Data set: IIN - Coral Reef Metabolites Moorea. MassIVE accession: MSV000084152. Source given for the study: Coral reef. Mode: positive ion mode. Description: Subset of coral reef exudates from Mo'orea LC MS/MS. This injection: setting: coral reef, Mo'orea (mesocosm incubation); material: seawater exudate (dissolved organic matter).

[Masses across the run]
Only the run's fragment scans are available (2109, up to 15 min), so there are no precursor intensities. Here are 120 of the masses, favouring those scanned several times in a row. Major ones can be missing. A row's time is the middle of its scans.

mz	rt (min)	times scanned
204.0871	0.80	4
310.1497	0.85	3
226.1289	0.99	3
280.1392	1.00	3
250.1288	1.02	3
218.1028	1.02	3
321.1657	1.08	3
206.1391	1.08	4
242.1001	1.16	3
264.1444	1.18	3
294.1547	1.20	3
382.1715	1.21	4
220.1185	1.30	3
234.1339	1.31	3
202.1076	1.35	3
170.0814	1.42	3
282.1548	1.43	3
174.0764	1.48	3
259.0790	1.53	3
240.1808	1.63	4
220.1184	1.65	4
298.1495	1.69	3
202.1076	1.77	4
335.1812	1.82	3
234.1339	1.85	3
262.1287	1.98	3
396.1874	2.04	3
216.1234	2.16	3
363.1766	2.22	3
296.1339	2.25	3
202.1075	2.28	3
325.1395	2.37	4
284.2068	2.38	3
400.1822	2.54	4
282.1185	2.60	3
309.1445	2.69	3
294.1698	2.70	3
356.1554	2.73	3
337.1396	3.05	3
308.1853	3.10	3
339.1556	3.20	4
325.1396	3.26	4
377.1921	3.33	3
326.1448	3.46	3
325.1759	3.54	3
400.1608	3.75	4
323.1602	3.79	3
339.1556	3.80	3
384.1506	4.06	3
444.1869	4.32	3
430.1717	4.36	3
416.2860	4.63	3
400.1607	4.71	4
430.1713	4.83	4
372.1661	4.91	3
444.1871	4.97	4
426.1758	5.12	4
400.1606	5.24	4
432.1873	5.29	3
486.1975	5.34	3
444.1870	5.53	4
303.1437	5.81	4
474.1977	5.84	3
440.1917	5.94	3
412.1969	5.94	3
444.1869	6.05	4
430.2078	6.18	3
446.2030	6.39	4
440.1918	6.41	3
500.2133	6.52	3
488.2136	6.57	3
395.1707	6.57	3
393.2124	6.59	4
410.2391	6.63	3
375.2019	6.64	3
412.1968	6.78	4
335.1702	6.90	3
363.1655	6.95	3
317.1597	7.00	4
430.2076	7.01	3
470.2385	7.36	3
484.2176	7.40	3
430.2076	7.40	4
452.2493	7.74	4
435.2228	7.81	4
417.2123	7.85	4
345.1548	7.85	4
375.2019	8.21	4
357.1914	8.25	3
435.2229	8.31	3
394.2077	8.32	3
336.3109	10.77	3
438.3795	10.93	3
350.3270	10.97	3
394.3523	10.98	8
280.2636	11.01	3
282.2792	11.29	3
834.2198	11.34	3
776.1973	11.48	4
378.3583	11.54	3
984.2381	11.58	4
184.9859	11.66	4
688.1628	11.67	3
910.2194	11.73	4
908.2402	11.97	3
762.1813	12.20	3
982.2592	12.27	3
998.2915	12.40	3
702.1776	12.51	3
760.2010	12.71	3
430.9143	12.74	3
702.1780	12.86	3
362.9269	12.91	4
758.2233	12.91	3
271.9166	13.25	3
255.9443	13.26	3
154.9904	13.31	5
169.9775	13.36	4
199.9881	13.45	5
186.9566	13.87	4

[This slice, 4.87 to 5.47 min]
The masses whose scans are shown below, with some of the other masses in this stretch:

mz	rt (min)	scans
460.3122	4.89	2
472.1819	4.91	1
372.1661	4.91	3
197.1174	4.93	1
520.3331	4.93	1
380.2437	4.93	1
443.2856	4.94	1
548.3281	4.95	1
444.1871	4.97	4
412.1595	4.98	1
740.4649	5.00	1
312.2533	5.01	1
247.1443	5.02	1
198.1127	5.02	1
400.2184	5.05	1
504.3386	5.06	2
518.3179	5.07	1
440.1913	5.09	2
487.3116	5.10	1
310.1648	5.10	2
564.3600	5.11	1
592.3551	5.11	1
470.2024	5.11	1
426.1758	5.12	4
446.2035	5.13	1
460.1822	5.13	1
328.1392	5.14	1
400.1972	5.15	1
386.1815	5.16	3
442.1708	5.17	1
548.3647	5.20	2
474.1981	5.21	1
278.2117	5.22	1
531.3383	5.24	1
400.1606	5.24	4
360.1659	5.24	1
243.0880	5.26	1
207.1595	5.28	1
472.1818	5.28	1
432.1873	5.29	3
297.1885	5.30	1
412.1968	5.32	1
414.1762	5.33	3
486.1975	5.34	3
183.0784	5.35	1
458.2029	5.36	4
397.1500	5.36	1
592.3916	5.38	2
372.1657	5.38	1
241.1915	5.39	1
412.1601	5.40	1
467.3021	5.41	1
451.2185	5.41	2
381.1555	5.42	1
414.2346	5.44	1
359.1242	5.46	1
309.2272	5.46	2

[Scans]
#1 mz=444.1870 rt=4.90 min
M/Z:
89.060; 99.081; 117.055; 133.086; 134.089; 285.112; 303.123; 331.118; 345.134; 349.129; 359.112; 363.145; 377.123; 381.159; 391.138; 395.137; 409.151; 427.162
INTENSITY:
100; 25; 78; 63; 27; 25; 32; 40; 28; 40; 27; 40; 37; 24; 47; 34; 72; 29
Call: Likely formula C20H26O10 ([M+NH4]+, ion C20H30NO10+). A better scan would help confirm this.
Peak assignments: m/z 427.162 C20H27O10+ loss of NH3; m/z 409.151 C20H25O9+ loss of H2O + NH3; m/z 391.138 C20H23O8+ loss of 2 H2O + NH3; m/z 377.123 C19H21O8+; m/z 363.145 C19H23O7+; m/z 359.112 C19H19O7+; m/z 349.129 C18H21O7+; m/z 345.134 C19H21O6+; m/z 331.118 C18H19O6+; m/z 303.123 C17H19O5+; m/z 285.112 C17H17O4+; m/z 133.086 C6H13O3+; m/z 117.055 C5H9O3+; m/z 99.081 C6H11O+; m/z 89.060 C4H9O2+

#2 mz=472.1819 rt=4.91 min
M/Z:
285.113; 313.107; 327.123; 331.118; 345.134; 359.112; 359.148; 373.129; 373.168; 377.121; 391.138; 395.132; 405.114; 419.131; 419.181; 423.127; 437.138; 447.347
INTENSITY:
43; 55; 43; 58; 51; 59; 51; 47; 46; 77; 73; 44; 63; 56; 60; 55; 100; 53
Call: Likely formula C21H26O11 ([M+NH4]+, ion C21H30NO11+).
Peak assignments: m/z 391.138 C20H23O8+; m/z 373.129 C20H21O7+; m/z 359.148 C20H23O6+; m/z 359.112 C19H19O7+; m/z 345.134 C19H21O6+; m/z 331.118 C18H19O6+; m/z 327.123 C19H19O5+; m/z 313.107 C18H17O5+

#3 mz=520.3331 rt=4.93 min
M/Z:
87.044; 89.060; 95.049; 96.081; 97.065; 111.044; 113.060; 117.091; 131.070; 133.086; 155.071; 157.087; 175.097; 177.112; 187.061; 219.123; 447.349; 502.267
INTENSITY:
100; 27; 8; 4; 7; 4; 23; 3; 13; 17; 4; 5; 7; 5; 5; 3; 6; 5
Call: [M+NH4]+ of C22H46O12; best candidate, uncertain: undecaethylene glycol, OCCOCCOCCOCCOCCOCCOCCOCCOCCOCCOCCO.
Candidates for C22H46O12 [M+NH4]+, with the chance of each: undecaethylene glycol, OCCOCCOCCOCCOCCOCCOCCOCCOCCOCCOCCO (0.69); not listed (0.31)
Peak assignments: m/z 187.061 C8H11O5+; m/z 177.112 C8H17O4+; m/z 175.097 C8H15O4+; m/z 157.087 C8H13O3+; m/z 133.086 C6H13O3+; m/z 131.070 C6H11O3+; m/z 113.060 C6H9O2+; m/z 97.065 C6H9O+; m/z 95.049 C6H7O+; m/z 89.060 C4H9O2+; m/z 87.044 C4H7O2+

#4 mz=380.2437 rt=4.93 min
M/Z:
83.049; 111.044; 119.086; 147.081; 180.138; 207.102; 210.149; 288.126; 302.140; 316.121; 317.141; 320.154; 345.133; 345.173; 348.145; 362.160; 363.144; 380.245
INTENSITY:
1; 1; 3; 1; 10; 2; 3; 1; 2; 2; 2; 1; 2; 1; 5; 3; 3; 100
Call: Ion formula probably C21H34NO5+. The call may need more than this one scan.

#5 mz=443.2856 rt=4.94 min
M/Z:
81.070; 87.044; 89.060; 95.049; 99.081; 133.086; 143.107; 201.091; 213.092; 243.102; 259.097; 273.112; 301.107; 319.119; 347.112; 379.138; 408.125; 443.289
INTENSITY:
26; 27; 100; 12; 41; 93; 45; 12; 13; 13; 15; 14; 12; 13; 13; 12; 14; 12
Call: Ion formula probably C20H43O10+.
Candidates for C20H42O10 [M+H]+, with the chance of each: CCC(COCCOCCO)(COCCOCCO)COCCOCCOCCO (0.13); OCCOCCOCCOCCOCCCCOCCOCCOCCOCCO (0.06); CCCCOC(O)COCCOCCOCCOCCOCCOCCOCCO (0.05); CCCOCCOCCOCCOC(CO)COCCOCCOCCOCCO (0.05); not listed (0.71)
Peak assignments: m/z 443.289 C20H43O10+ precursor; m/z 213.092 C14H13O2+; m/z 201.091 C13H13O2+; m/z 143.107 C8H15O2+; m/z 133.086 C6H13O3+; m/z 99.081 C6H11O+; m/z 95.049 C6H7O+; m/z 89.060 C4H9O2+; m/z 87.044 C4H7O2+; m/z 81.070 C6H9+

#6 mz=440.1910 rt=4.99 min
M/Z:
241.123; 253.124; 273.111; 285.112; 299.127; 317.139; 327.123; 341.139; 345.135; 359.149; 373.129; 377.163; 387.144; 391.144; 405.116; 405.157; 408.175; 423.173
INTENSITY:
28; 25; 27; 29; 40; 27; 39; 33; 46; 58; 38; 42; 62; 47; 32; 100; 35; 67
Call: Ion formula probably C21H30NO9+. A better scan would help confirm this.
Peak assignments: m/z 387.144 C21H23O7+ loss of 2 H2O + NH3; m/z 373.129 C20H21O7+; m/z 359.149 C20H23O6+; m/z 341.139 C20H21O5+; m/z 327.123 C19H19O5+; m/z 317.139 C18H21O5+; m/z 299.127 C18H19O4+; m/z 241.123 C16H17O2+

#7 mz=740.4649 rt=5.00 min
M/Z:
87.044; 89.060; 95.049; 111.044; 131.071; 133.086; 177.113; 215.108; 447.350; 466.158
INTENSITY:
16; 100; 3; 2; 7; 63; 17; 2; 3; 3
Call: Likely HO-PEG16-OH, OCCOCCOCCOCCOCCOCCOCCOCCOCCOCCOCCOCCOCCOCCOCCOCCO (C32H66O17, [M+NH4]+).
Candidates for C32H66O17 [M+NH4]+, with the chance of each: HO-PEG16-OH, OCCOCCOCCOCCOCCOCCOCCOCCOCCOCCOCCOCCOCCOCCOCCOCCO (0.83); not listed (0.17)
Peak assignments: m/z 177.113 C8H17O4+ from *CCOCCOCCOCCO; m/z 133.086 C6H13O3+ from *CCOCCOCCO; m/z 131.071 C6H11O3+; m/z 89.060 C4H9O2+ from *CCOCCO; m/z 87.044 C4H7O2+

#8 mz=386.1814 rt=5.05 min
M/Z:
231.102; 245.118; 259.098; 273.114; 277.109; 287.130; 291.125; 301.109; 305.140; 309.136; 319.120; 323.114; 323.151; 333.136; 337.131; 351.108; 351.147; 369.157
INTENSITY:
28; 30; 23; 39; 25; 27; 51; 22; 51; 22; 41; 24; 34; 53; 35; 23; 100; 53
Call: The ion is C18H28NO8+. A better scan would help confirm this.

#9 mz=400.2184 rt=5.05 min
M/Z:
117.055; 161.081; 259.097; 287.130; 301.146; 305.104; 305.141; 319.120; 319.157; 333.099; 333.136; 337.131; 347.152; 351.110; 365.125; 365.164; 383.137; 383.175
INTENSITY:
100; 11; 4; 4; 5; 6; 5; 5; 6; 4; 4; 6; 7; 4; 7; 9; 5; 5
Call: [M+NH4]+ of C16H30O10; a weak lead is COC(=O)COCCOCCOCCOCCOCCOCC(=O)OC or something close to it.
Candidates for C16H30O10 [M+NH4]+, with the chance of each: COC(=O)COCCOCCOCCOCCOCCOCC(=O)OC (0.07); O=C(O)CCOCCOCCOCCOCCOCCOCCC(=O)O (0.07); not listed (0.86)
Peak assignments: m/z 161.081 C7H13O4+; m/z 117.055 C5H9O3+

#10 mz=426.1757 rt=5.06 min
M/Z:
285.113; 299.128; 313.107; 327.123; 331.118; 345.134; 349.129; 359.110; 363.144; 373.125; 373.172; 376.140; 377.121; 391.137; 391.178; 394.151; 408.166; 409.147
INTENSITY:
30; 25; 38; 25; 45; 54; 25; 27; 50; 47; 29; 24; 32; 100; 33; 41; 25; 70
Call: The ion is C20H28NO9+.
Peak assignments: m/z 408.166 C20H26NO8+ loss of H2O; m/z 394.151 C19H24NO8+ loss of CH4O; m/z 376.140 C19H22NO7+; m/z 363.144 C19H23O7+ loss of CH5NO2; m/z 349.129 C18H21O7+ loss of C2H7NO2; m/z 345.134 C19H21O6+; m/z 331.118 C18H19O6+; m/z 327.123 C19H19O5+; m/z 313.107 C18H17O5+; m/z 299.128 C18H19O4+; m/z 285.113 C17H17O4+

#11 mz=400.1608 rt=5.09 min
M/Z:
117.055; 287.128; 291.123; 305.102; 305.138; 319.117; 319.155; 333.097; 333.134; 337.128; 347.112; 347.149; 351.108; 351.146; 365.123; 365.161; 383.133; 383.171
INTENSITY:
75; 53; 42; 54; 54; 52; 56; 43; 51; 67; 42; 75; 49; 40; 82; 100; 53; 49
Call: The ion is C18H26NO9+.
Peak assignments: m/z 383.133 C18H23O9+ loss of NH3; m/z 365.123 C18H21O8+ loss of H2O + NH3; m/z 351.108 C17H19O8+; m/z 347.112 C18H19O7+ loss of 2 H2O + NH3; m/z 337.128 C17H21O7+ loss of CH5NO2; m/z 333.097 C17H17O7+; m/z 319.117 C17H19O6+; m/z 305.138 C17H21O5+ loss of CH5NO4; m/z 305.102 C16H17O6+; m/z 291.123 C16H19O5+; m/z 287.128 C17H19O4+; m/z 117.055 C5H9O3+

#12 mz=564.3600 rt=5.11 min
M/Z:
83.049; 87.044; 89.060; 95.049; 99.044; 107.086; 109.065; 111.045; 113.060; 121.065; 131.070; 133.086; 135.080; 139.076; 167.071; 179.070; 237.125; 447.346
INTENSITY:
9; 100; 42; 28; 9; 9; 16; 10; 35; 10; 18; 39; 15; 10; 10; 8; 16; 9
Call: Likely dodecaethylene glycol, OCCOCCOCCOCCOCCOCCOCCOCCOCCOCCOCCOCCO (C24H50O13, [M+NH4]+).
Candidates for C24H50O13 [M+NH4]+, with the chance of each: dodecaethylene glycol, OCCOCCOCCOCCOCCOCCOCCOCCOCCOCCOCCOCCO (0.85); not listed (0.15)
Peak assignments: m/z 179.070 C10H11O3+; m/z 167.071 C9H11O3+; m/z 139.076 C8H11O2+; m/z 135.080 C9H11O+; m/z 133.086 C6H13O3+ from *CCOCCOCCO; m/z 131.070 C6H11O3+; m/z 121.065 C8H9O+; m/z 113.060 C6H9O2+; m/z 111.045 C6H7O2+; m/z 109.065 C7H9O+; m/z 107.086 C8H11+; m/z 99.044 C5H7O2+; m/z 95.049 C6H7O+; m/z 89.060 C4H9O2+ from *CCOCCO; m/z 87.044 C4H7O2+; m/z 83.049 C5H7O+

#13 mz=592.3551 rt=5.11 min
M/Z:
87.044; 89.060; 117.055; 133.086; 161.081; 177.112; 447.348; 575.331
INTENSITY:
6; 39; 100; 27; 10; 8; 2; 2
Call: Likely COC(=O)COCCOCCOCCOCCOCCOCCOCCOCCOCCOCCOCCO (C25H50O14, [M+NH4]+). Class: Carboxylic acids and derivatives.
Candidates for C25H50O14 [M+NH4]+, with the chance of each: COC(=O)COCCOCCOCCOCCOCCOCCOCCOCCOCCOCCOCCO (0.74); not listed (0.26)
Peak assignments: m/z 177.112 C8H17O4+ from *CCOCCOCCOCCO; m/z 161.081 C7H13O4+; m/z 133.086 C6H13O3+ from *CCOCCOCCO; m/z 117.055 C5H9O3+; m/z 89.060 C4H9O2+ from *CCOCCO; m/z 87.044 C4H7O2+

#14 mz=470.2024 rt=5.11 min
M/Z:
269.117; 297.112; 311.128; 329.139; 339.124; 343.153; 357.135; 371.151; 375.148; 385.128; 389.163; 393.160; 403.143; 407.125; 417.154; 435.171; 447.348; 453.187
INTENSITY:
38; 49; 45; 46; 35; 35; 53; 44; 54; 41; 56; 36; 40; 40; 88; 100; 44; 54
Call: The ion is C22H32NO10+. A better scan would help confirm this.

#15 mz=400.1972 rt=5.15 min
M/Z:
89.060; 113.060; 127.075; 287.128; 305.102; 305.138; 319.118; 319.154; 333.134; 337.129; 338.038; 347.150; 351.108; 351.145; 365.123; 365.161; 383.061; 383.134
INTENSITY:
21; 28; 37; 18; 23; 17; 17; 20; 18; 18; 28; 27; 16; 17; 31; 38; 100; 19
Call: Likely formula C19H26O8 ([M+NH4]+, ion C19H30NO8+). A better scan would help confirm this.
Peak assignments: m/z 365.161 C19H25O7+ loss of H2O + NH3; m/z 351.145 C18H23O7+; m/z 347.150 C19H23O6+ loss of 2 H2O + NH3; m/z 337.129 C17H21O7+; m/z 333.134 C18H21O6+; m/z 319.154 C18H23O5+; m/z 319.118 C17H19O6+; m/z 305.138 C17H21O5+; m/z 305.102 C16H17O6+; m/z 287.128 C17H19O4+; m/z 127.075 C7H11O2+; m/z 113.060 C6H9O2+; m/z 89.060 C4H9O2+

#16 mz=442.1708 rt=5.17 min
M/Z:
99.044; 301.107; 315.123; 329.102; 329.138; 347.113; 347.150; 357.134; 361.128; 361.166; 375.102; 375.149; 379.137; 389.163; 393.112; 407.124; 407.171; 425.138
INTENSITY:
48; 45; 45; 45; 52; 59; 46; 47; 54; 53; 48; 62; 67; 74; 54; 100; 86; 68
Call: Likely formula C20H24O10 ([M+NH4]+, ion C20H28NO10+).
Peak assignments: m/z 361.128 C19H21O7+; m/z 347.150 C19H23O6+ loss of CH5NO4; m/z 347.113 C18H19O7+; m/z 329.138 C19H21O5+; m/z 329.102 C18H17O6+; m/z 315.123 C18H19O5+; m/z 301.107 C17H17O5+; m/z 99.044 C5H7O2+

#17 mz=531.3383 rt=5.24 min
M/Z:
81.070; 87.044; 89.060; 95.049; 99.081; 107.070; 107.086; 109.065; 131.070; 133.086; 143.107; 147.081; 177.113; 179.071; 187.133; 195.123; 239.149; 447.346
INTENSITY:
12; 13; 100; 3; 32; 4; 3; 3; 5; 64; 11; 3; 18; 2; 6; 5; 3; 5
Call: Likely formula C24H50O12 ([M+H]+, ion C24H51O12+). Class: Organooxygen compounds.
Candidates for C24H50O12 [M+H]+, with the chance of each: CCC(COCCOCCOCCO)(COCCOCCOCCO)COCCOCCOCCO (0.12); OCCOCCOCCOCCOCCOCCCCC(O)COCCOCCOCCOCCO (in silico) (0.05); not listed (0.83)
Peak assignments: m/z 195.123 C8H19O5+; m/z 187.133 C10H19O3+; m/z 177.113 C8H17O4+; m/z 143.107 C8H15O2+; m/z 133.086 C6H13O3+; m/z 131.070 C6H11O3+; m/z 99.081 C6H11O+; m/z 89.060 C4H9O2+; m/z 87.044 C4H7O2+; m/z 81.070 C6H9+

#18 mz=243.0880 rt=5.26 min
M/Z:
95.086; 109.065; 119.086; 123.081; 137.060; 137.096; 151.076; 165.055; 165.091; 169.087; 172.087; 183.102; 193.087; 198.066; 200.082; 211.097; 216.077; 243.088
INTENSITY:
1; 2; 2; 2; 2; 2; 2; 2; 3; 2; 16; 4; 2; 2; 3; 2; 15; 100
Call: [M+H]+ of C12H10N4O2; probably lumichrome, Cc1cc2nc3[nH]c(=O)[nH]c(=O)c3nc2cc1C or a near isomer.
Peak assignments: m/z 243.088 C12H11N4O2+ precursor; m/z 216.077 C11H10N3O2+ loss of HCN; m/z 200.082 C11H10N3O+ loss of HNCO; m/z 198.066 C11H8N3O+ loss of CH3NO; m/z 172.087 C10H10N3+ loss of C2HNO2; m/z 137.060 C8H9O2+; m/z 119.086 C9H11+

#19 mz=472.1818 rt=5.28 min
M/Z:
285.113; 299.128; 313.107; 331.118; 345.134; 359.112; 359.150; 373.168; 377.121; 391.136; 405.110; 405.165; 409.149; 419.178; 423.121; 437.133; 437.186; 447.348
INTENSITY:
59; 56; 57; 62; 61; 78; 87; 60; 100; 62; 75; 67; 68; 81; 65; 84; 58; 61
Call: The ion is C21H30NO11+.
Peak assignments: m/z 419.178 C18H29NO10+•; m/z 409.149 C20H25O9+ loss of CH5NO2; m/z 359.150 C20H23O6+; m/z 359.112 C19H19O7+; m/z 345.134 C19H21O6+; m/z 331.118 C18H19O6+; m/z 313.107 C18H17O5+; m/z 299.128 C18H19O4+

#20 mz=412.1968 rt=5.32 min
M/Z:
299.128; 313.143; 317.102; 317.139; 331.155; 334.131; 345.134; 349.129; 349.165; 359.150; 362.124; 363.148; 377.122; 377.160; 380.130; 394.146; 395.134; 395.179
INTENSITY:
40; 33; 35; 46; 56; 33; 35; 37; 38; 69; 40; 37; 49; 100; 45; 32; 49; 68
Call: The ion is C20H30NO8+. A better scan would help confirm this.
Peak assignments: m/z 377.160 C20H25O7+ loss of H2O + NH3; m/z 359.150 C20H23O6+ loss of 2 H2O + NH3; m/z 349.165 C19H25O6+ loss of CH5NO2; m/z 349.129 C18H21O7+; m/z 345.134 C19H21O6+; m/z 331.155 C19H23O5+; m/z 317.139 C18H21O5+; m/z 317.102 C17H17O6+; m/z 313.143 C19H21O4+; m/z 299.128 C18H19O4+

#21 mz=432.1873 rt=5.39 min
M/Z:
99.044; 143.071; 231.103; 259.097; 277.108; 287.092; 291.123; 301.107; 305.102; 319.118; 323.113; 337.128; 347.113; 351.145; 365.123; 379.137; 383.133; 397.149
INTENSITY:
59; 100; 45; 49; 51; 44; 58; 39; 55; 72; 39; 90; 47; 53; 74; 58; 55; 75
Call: Likely formula C19H26O10 ([M+NH4]+, ion C19H30NO10+).
Peak assignments: m/z 397.149 C19H25O9+ loss of H2O + NH3; m/z 383.133 C18H23O9+; m/z 365.123 C18H21O8+; m/z 351.145 C18H23O7+; m/z 347.113 C18H19O7+; m/z 337.128 C17H21O7+; m/z 323.113 C16H19O7+; m/z 319.118 C17H19O6+; m/z 305.102 C16H17O6+; m/z 301.107 C17H17O5+; m/z 291.123 C16H19O5+; m/z 287.092 C16H15O5+; m/z 231.103 C14H15O3+; m/z 143.071 C7H11O3+; m/z 99.044 C5H7O2+

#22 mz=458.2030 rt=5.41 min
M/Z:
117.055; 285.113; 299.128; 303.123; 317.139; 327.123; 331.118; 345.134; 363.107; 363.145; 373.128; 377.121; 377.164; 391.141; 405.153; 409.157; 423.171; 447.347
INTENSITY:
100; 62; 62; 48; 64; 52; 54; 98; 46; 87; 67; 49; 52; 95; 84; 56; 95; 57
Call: The ion is C21H32NO10+.
Peak assignments: m/z 405.153 C21H25O8+ loss of 2 H2O + NH3; m/z 373.128 C20H21O7+; m/z 363.145 C19H23O7+; m/z 363.107 C18H19O8+; m/z 345.134 C19H21O6+; m/z 331.118 C18H19O6+; m/z 327.123 C19H19O5+; m/z 317.139 C18H21O5+; m/z 299.128 C18H19O4+; m/z 117.055 C5H9O3+

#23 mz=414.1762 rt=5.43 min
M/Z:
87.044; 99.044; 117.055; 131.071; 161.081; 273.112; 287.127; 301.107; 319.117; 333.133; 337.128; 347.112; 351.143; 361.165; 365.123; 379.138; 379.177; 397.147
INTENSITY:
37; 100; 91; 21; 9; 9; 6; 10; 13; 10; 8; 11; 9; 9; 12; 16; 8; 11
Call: Likely formula C19H24O9 ([M+NH4]+, ion C19H28NO9+).
Peak assignments: m/z 379.138 C19H23O8+ loss of H2O + NH3; m/z 365.123 C18H21O8+; m/z 351.143 C18H23O7+ loss of CH5NO2; m/z 347.112 C18H19O7+; m/z 337.128 C17H21O7+ loss of C2H7NO2; m/z 333.133 C18H21O6+; m/z 319.117 C17H19O6+; m/z 301.107 C17H17O5+; m/z 287.127 C17H19O4+; m/z 273.112 C16H17O4+; m/z 161.081 C7H13O4+; m/z 131.071 C6H11O3+; m/z 117.055 C5H9O3+; m/z 99.044 C5H7O2+; m/z 87.044 C4H7O2+

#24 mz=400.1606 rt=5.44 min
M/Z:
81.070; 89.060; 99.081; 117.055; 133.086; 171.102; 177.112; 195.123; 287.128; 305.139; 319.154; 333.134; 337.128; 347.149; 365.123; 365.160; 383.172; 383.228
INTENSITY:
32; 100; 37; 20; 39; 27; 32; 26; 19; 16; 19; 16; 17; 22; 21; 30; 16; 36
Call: Likely formula C18H22O9 ([M+NH4]+, ion C18H26NO9+).
Peak assignments: m/z 365.123 C18H21O8+ loss of H2O + NH3; m/z 337.128 C17H21O7+ loss of CH5NO2; m/z 305.139 C17H21O5+ loss of CH5NO4; m/z 287.128 C17H19O4+; m/z 195.123 C8H19O5+; m/z 177.112 C8H17O4+; m/z 171.102 C9H15O3+; m/z 133.086 C6H13O3+; m/z 117.055 C5H9O3+; m/z 99.081 C6H11O+; m/z 89.060 C4H9O2+; m/z 81.070 C6H9+

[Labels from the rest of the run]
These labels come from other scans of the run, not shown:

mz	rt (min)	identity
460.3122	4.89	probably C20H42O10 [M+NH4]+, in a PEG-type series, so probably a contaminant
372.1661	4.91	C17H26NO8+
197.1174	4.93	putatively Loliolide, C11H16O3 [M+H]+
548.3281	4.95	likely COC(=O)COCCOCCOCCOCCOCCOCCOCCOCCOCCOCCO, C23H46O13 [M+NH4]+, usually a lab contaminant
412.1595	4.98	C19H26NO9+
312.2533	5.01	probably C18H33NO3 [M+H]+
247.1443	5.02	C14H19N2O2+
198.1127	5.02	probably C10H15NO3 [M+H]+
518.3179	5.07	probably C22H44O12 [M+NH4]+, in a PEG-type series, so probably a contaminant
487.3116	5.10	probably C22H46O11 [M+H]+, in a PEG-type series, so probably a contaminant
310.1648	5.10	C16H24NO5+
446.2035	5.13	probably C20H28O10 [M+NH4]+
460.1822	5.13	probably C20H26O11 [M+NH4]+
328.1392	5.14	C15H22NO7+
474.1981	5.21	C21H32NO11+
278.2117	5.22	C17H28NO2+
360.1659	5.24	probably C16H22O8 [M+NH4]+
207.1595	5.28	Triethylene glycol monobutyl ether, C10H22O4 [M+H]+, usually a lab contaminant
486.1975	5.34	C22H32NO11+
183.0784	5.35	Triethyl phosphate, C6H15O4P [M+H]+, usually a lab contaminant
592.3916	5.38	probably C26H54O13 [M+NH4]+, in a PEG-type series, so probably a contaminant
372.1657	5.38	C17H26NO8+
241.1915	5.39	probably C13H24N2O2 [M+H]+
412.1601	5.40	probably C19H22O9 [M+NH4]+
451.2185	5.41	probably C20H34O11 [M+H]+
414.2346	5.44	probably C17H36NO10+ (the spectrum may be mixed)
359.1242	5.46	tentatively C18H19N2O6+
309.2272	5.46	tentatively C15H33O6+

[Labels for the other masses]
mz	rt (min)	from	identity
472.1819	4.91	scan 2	probably C21H26O11 [M+NH4]+
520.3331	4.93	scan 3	tentatively undecaethylene glycol, C22H46O12 [M+NH4]+, usually a lab contaminant
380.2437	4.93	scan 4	tentatively C21H34NO5+
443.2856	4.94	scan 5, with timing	probably [M+H]+ of the molecule that gives 460.3122 (C20H42O10), in a PEG-type series, so probably a contaminant
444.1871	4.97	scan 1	probably C20H26O10 [M+NH4]+
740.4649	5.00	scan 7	likely HO-PEG16-OH, C32H66O17 [M+NH4]+, usually a lab contaminant
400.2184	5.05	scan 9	tentatively COC(=O)COCCOCCOCCOCCOCCOCC(=O)OC or an isomer, C16H30O10 [M+NH4]+, usually a lab contaminant
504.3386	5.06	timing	probably [M+NH4]+ of the molecule that gives 487.3116 (C22H46O11), in a PEG-type series, so probably a contaminant
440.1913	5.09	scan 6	tentatively C21H30NO9+
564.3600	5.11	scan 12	likely dodecaethylene glycol, C24H50O13 [M+NH4]+, usually a lab contaminant
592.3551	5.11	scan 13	likely COC(=O)COCCOCCOCCOCCOCCOCCOCCOCCOCCOCCOCCO, C25H50O14 [M+NH4]+, usually a lab contaminant
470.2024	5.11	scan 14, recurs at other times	probably C22H32NO10+ (perhaps background, or a peak's tail)
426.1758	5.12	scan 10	C20H28NO9+
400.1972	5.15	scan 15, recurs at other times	probably C19H26O8 [M+NH4]+ (perhaps background, or a peak's tail)
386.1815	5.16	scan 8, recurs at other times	probably C18H28NO8+ (perhaps background, or a peak's tail)
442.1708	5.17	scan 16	probably C20H24O10 [M+NH4]+
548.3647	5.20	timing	probably [M+NH4]+ of the molecule that gives 531.3383 (C24H50O12), in a PEG-type series, so probably a contaminant
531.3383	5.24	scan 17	probably C24H50O12 [M+H]+, in a PEG-type series, so probably a contaminant
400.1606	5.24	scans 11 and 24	probably C18H22O9 [M+NH4]+
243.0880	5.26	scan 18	likely lumichrome or an isomer, C12H10N4O2 [M+H]+
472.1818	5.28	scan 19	C21H30NO11+
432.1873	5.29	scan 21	probably C19H26O10 [M+NH4]+
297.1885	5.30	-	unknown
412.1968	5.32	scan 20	probably C20H30NO8+
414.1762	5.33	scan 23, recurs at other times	probably C19H24O9 [M+NH4]+ (perhaps background, or a peak's tail)
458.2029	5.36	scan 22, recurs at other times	C21H32NO10+ (perhaps background, or a peak's tail)
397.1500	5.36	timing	probably [M+H-H2O]+ of the molecule that gives 432.1873 (C19H26O10)
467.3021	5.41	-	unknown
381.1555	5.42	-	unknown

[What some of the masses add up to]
- At 4.89 min, 2 masses probably come from one molecule, C20H42O10, in a PEG-type series, so probably a contaminant: 460.3122 [M+NH4]+ and 443.2856 [M+H]+.
- At 5.10 min, 2 masses probably come from one molecule, C22H46O11, in a PEG-type series, so probably a contaminant: 487.3116 [M+H]+ and 504.3386 [M+NH4]+.
- At 5.24 min, 2 masses probably come from one molecule, C24H50O12, in a PEG-type series, so probably a contaminant: 531.3383 [M+H]+ and 548.3647 [M+NH4]+.
- At 5.29 min, 2 masses probably come from one molecule, C19H26O10: 432.1873 [M+NH4]+ and 397.1500 [M+H-H2O]+.